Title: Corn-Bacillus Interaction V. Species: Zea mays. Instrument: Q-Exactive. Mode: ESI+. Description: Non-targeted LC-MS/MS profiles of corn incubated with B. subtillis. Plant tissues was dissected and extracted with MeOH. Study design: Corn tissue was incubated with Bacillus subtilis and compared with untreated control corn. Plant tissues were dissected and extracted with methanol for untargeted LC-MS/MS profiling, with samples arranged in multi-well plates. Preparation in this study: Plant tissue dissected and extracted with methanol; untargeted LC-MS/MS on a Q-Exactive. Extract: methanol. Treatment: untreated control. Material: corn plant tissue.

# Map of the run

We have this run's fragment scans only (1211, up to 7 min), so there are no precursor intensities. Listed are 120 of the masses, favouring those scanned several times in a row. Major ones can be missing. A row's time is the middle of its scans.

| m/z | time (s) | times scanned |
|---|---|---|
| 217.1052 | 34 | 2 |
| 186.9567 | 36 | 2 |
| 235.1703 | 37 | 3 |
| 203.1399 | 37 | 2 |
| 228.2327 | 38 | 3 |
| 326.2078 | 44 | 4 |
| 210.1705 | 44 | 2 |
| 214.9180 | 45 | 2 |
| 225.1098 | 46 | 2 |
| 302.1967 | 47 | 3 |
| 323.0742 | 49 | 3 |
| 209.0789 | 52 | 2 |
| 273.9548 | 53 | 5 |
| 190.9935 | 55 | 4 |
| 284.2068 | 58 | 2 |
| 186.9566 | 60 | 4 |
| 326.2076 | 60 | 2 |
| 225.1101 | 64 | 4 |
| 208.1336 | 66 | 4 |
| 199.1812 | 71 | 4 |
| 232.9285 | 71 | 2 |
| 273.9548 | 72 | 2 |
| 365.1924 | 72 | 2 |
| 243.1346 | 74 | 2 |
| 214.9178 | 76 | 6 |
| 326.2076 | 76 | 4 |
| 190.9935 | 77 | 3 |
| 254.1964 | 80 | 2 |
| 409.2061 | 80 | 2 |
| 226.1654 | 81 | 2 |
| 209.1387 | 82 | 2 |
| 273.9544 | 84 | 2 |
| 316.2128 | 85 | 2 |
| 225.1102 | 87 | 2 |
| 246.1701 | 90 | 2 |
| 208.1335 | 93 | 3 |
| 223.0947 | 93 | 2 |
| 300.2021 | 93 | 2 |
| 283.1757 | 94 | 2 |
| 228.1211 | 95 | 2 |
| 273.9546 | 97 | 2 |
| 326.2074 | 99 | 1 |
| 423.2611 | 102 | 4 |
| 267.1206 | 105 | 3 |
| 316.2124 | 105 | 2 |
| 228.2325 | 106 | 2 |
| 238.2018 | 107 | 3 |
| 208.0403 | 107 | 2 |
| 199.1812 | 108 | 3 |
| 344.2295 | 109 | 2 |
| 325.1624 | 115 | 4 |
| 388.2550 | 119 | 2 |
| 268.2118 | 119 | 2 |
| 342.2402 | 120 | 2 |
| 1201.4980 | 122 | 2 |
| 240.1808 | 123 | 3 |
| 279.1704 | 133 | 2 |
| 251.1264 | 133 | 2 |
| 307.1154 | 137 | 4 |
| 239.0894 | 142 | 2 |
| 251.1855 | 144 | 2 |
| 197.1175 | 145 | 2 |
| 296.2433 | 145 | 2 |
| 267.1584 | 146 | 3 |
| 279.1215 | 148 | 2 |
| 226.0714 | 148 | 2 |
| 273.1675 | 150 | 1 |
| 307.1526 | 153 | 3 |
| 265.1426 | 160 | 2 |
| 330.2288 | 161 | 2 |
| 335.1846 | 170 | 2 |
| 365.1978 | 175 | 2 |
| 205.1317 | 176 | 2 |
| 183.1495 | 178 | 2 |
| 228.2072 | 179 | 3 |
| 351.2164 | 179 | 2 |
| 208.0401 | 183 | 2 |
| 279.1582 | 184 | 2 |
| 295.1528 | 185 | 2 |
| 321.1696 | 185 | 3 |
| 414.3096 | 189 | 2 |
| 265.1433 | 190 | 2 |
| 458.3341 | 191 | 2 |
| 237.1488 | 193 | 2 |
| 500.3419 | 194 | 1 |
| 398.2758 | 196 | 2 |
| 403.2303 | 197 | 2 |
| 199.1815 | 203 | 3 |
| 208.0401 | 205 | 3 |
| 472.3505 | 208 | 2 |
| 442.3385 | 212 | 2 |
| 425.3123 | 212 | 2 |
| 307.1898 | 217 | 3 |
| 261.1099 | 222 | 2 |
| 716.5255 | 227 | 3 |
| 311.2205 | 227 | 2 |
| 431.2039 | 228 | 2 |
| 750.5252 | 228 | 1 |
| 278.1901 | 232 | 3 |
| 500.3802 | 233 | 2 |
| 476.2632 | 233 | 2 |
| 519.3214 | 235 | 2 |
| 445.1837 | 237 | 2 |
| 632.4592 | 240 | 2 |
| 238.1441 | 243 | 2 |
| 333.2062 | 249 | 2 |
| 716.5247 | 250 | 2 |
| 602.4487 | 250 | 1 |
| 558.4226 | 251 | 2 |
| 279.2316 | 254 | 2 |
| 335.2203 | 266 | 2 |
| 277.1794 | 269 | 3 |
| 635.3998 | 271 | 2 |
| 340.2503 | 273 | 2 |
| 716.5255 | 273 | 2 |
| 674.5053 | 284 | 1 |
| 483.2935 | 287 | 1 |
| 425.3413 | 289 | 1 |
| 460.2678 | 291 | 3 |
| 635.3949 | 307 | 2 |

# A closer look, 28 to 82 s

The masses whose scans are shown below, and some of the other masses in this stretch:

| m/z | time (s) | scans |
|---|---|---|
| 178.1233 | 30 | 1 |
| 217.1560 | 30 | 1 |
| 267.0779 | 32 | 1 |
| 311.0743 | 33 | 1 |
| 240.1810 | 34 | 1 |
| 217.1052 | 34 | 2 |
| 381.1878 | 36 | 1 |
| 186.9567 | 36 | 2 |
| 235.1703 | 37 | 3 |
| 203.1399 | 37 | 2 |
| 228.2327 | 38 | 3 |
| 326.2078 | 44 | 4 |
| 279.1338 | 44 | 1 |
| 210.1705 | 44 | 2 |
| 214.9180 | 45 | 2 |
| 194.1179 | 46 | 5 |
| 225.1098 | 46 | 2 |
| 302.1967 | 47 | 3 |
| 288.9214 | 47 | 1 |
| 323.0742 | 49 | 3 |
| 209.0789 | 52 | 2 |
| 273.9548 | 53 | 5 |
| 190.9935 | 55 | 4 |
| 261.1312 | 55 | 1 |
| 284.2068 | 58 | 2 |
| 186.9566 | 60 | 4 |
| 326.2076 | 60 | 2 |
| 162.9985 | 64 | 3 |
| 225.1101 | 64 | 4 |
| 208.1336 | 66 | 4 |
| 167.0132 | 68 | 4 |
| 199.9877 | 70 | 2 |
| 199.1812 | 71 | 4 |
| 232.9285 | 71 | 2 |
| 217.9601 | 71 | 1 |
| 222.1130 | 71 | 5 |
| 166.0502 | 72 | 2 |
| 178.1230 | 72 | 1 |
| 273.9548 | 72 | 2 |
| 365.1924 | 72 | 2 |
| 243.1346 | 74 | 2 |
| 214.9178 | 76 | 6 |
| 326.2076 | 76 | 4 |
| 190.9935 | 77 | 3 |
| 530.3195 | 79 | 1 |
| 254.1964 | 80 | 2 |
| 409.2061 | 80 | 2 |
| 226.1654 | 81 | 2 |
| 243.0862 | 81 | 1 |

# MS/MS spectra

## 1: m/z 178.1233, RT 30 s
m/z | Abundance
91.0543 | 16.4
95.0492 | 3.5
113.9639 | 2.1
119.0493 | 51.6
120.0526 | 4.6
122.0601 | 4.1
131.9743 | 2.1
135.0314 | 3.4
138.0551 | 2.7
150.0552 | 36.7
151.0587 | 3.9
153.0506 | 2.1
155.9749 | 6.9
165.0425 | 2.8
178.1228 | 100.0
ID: Ion formula C11H16NO+; adduct and structure open.
Peak formulas, by exact mass:
  m/z 91.0543 C7H7+ (loss of C4H9NO)
  m/z 95.0492 C6H7O+ (loss of C5H9N)
  m/z 119.0493 C8H7O+ (loss of C3H9N)
  m/z 122.0601 C7H8NO+ (loss of C4H8)
  m/z 178.1228 precursor
Candidates for C11H16NO [M]+, with the chance of each:
  [(E)-2-(4-hydroxyphenyl)ethenyl]-trimethylazanium, C[N+](C)(C)C=Cc1ccc(O)cc1: 10%
  trimethyl(phenacyl)azanium, C[N+](C)(C)CC(=O)c1ccccc1: 4%
  something else: 86%

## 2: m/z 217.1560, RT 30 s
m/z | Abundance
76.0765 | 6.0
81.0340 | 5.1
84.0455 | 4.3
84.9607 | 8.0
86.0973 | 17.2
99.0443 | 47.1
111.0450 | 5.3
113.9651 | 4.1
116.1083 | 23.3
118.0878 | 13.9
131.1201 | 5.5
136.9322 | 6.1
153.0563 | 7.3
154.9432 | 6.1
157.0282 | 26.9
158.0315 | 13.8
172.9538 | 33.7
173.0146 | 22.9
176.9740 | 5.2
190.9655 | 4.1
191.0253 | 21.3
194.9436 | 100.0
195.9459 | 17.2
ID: Ion formula C10H21N2O3+; adduct and structure open. A better scan would help confirm this. Much of the strong signal is not assigned to this ion.

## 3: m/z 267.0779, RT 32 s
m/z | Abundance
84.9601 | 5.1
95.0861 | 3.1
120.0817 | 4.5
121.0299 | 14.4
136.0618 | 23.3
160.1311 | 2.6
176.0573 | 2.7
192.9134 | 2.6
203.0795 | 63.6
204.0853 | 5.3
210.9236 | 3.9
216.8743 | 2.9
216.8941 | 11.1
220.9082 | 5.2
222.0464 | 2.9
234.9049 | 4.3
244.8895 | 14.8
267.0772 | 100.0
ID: Ion formula probably C10H16N2NaO3S+. A better scan would help confirm this.
Peak formulas, by exact mass:
  m/z 95.0861 C7H11+
  m/z 120.0817 C8H10N+
  m/z 203.0795 C9H12N2NaO2+ (loss of CH4OS)
  m/z 267.0772 precursor
Candidates for C10H16N2O3S [M+Na]+, with the chance of each:
  Cyclo(L-Pro-OMet), C[S+]([O-])CCC1NC(=O)C2CCCN2C1=O: 26%
  something else: 74%

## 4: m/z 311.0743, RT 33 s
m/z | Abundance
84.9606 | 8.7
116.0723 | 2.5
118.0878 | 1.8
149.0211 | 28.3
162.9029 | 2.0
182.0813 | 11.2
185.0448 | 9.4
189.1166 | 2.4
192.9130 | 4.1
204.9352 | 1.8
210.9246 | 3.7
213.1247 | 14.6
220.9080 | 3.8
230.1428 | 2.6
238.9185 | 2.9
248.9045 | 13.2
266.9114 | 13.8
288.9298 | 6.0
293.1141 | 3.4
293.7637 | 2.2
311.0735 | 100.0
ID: Likely formula C12H16O8 ([M+Na]+, ion C12H16NaO8+).

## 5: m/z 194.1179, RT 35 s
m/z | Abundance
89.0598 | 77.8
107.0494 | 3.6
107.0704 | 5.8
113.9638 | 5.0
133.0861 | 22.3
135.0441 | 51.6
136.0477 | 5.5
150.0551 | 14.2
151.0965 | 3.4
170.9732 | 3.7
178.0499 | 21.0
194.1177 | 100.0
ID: Ion formula C11H16NO2+; adduct and structure open.
Peak formulas, by exact mass:
  m/z 107.0494 C7H7O+ (loss of C4H9NO)
  m/z 135.0441 C8H7O2+ (loss of C3H9N)
  m/z 150.0551 C8H8NO2+ (loss of C3H8)
  m/z 194.1177 precursor

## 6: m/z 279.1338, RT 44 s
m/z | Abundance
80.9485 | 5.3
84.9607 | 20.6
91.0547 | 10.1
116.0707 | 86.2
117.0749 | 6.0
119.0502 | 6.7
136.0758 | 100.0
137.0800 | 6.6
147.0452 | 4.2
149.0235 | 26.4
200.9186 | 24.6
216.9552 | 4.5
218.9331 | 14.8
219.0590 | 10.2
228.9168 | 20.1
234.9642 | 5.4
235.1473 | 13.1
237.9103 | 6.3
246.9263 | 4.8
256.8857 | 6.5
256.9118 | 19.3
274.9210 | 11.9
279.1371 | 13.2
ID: Likely formula C14H18N2O4 ([M+H]+, ion C14H19N2O4+). Class: Carboxylic acids and derivatives. A better scan would help confirm this.
Peak formulas, by exact mass:
  m/z 91.0547 C7H7+
  m/z 116.0707 C5H10NO2+
  m/z 119.0502 C8H7O+
  m/z 136.0758 C8H10NO+
  m/z 149.0235 C8H5O3+
  m/z 279.1371 precursor
Candidates for C14H18N2O4 [M+H]+, with the chance of each:
  tyrosyl-proline, NC(Cc1ccc(O)cc1)C(=O)N1CCCC1C(=O)O: 16%
  something else: 84%

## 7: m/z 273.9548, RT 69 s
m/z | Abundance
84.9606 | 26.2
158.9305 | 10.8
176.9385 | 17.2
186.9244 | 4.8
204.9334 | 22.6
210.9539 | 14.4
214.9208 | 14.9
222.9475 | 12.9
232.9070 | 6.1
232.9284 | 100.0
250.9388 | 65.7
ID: Reads as inorganic or metal-containing ion.

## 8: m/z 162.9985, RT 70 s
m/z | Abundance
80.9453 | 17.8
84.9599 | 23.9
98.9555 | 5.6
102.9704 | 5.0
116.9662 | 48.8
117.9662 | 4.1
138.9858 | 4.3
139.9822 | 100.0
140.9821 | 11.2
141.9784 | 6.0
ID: Reads as inorganic or metal-containing ion.

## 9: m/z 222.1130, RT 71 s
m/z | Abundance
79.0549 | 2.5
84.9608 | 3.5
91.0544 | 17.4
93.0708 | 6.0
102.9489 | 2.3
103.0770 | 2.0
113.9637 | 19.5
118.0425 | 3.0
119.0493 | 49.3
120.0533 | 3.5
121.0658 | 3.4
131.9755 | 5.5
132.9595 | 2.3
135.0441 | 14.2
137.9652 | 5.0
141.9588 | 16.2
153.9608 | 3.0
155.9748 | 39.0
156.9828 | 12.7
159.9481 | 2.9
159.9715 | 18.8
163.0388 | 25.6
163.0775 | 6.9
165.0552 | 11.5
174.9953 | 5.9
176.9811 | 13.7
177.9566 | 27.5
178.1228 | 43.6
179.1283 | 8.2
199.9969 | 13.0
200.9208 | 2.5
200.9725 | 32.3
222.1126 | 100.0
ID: Ion formula C12H16NO3+; adduct and structure open.

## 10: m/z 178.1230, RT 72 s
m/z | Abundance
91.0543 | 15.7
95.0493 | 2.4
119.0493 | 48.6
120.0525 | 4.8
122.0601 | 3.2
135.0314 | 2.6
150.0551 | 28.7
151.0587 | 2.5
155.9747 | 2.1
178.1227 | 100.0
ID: Ion formula C11H16NO+; adduct and structure open.
Peak formulas, by exact mass:
  m/z 91.0543 C7H7+ (loss of C4H9NO)
  m/z 95.0493 C6H7O+ (loss of C5H9N)
  m/z 119.0493 C8H7O+ (loss of C3H9N)
  m/z 122.0601 C7H8NO+ (loss of C4H8)
  m/z 178.1227 precursor

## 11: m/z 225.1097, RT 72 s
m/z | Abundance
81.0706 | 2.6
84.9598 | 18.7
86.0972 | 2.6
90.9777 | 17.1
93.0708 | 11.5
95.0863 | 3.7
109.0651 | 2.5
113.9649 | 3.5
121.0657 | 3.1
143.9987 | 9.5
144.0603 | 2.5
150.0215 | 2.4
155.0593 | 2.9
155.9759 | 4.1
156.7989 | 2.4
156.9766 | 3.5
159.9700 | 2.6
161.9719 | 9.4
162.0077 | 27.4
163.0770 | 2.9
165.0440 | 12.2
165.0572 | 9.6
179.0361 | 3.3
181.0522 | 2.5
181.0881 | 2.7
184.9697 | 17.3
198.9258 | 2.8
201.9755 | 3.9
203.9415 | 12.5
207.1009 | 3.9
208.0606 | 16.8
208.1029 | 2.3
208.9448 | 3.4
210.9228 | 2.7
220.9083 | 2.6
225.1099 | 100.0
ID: Ion formula probably C10H18NaO4+.

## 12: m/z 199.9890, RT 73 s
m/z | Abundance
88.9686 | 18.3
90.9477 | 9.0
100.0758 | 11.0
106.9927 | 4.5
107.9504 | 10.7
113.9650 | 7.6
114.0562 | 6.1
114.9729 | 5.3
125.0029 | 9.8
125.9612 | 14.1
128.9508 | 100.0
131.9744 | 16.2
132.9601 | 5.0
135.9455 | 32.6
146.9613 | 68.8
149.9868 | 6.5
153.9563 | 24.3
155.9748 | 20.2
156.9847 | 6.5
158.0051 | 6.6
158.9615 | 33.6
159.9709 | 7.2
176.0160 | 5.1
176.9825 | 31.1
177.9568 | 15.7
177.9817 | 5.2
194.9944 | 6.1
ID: Reads as inorganic or metal-containing ion.

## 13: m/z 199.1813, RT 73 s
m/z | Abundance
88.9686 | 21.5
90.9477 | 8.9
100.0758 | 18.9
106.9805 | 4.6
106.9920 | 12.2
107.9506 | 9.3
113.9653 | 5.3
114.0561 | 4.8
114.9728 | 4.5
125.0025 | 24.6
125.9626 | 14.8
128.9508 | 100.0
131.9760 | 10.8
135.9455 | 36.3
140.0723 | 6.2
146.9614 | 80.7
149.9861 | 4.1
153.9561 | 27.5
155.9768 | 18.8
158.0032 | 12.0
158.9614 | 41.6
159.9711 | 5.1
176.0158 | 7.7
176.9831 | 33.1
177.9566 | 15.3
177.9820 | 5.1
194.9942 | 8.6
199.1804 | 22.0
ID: Ion formula probably C11H23N2O+. This spectrum alone may not be enough to confirm it. Much of the strong signal is not assigned to this ion.

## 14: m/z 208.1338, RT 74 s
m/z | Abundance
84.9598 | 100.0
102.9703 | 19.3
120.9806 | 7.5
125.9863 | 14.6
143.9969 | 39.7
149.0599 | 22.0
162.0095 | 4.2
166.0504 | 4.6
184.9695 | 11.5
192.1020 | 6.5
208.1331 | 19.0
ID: Ion formula probably C12H18NO2+. Much of the strong signal is not assigned to this ion.

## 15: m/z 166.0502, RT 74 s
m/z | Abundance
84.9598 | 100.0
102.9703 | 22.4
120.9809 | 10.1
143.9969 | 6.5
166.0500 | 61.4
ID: Likely calcium adduct ion: CaC2H12N3O3+.

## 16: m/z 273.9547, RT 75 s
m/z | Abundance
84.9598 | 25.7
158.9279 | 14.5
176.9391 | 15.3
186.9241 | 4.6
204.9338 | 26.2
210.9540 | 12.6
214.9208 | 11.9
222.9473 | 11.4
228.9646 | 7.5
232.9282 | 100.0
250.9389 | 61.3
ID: Reads as inorganic or metal-containing ion.

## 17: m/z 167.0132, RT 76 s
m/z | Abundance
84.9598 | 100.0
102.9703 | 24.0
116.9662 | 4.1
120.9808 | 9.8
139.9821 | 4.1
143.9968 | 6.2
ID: Reads as inorganic or metal-containing ion.

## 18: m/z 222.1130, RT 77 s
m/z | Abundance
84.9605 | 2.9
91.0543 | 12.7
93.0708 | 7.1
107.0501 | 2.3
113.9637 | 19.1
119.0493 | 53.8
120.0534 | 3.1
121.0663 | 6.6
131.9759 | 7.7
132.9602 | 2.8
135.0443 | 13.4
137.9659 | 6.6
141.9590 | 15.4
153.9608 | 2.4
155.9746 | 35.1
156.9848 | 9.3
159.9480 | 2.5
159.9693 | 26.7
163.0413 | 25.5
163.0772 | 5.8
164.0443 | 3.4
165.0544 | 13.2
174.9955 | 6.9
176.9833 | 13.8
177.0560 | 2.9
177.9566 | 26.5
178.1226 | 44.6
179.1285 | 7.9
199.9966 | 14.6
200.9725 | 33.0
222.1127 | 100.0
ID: Ion formula C12H16NO3+; adduct and structure open.

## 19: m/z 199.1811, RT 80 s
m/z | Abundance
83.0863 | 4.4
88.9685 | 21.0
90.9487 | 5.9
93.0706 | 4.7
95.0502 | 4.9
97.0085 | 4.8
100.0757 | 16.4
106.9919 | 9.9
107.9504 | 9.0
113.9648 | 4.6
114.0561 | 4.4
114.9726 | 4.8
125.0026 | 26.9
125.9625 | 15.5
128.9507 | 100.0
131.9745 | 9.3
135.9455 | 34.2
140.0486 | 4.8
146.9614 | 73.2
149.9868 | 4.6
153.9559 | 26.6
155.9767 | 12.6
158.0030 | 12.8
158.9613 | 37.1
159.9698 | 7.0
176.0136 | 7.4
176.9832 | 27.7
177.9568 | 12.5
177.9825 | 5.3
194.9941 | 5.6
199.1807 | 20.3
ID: Ion formula probably C11H23N2O+. This spectrum alone may not be enough to confirm it. Much of the strong signal is not assigned to this ion.

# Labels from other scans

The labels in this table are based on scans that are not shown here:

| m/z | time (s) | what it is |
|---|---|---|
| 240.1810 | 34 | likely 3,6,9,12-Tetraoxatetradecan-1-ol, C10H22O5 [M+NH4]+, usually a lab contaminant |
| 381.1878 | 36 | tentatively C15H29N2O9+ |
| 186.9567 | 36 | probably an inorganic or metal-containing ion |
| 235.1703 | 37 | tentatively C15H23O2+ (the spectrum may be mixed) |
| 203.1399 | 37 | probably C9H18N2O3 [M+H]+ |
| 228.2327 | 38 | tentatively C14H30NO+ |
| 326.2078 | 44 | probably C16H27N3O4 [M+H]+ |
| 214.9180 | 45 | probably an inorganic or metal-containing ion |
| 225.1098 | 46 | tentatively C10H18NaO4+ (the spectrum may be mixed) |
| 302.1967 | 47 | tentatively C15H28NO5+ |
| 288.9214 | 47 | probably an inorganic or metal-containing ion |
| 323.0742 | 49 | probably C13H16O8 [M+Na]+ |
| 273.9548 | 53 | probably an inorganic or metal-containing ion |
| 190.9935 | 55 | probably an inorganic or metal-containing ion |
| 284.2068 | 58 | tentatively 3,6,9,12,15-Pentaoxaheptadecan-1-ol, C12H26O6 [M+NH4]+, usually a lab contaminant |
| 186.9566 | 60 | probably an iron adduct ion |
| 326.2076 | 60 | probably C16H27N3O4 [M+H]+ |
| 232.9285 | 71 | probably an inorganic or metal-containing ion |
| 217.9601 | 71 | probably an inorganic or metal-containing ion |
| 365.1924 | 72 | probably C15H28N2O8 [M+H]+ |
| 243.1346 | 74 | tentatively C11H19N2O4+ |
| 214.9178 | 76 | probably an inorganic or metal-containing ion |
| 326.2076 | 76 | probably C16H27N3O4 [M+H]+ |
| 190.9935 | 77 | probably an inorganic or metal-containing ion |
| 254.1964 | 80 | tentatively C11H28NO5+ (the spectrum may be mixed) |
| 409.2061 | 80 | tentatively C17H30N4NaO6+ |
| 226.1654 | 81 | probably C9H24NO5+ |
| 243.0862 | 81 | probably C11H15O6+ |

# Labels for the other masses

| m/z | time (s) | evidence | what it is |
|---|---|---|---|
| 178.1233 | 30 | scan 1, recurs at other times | C11H16NO+ (perhaps background, or a peak's tail) |
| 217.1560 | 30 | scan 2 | probably C10H21N2O3+ (the spectrum may be mixed) |
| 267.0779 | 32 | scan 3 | tentatively C10H16N2NaO3S+ |
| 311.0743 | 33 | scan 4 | probably C12H16O8 [M+Na]+ |
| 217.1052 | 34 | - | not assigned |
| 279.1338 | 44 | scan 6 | probably C14H18N2O4 [M+H]+ |
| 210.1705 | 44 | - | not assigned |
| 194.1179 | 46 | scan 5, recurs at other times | C11H16NO2+ (perhaps background, or a peak's tail) |
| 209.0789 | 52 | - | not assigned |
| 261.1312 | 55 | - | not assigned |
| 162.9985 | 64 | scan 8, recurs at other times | probably an inorganic or metal-containing ion (perhaps background, or a peak's tail) |
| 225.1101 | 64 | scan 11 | tentatively C10H18NaO4+ |
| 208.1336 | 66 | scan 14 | tentatively C12H18NO2+ (the spectrum may be mixed) |
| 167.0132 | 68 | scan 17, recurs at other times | probably an inorganic or metal-containing ion (perhaps background, or a peak's tail) |
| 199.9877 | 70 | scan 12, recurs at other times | probably an inorganic or metal-containing ion (perhaps background, or a peak's tail) |
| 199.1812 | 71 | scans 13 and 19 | tentatively C11H23N2O+ (the spectrum may be mixed) |
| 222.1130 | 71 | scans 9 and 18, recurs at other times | probably C12H16NO3+ (perhaps background, or a peak's tail) |
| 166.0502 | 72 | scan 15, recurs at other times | probably a calcium adduct ion (perhaps background, or a peak's tail) |
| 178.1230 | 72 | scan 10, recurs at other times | C11H16NO+ (perhaps background, or a peak's tail) |
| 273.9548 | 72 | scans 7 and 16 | probably an inorganic or metal-containing ion |
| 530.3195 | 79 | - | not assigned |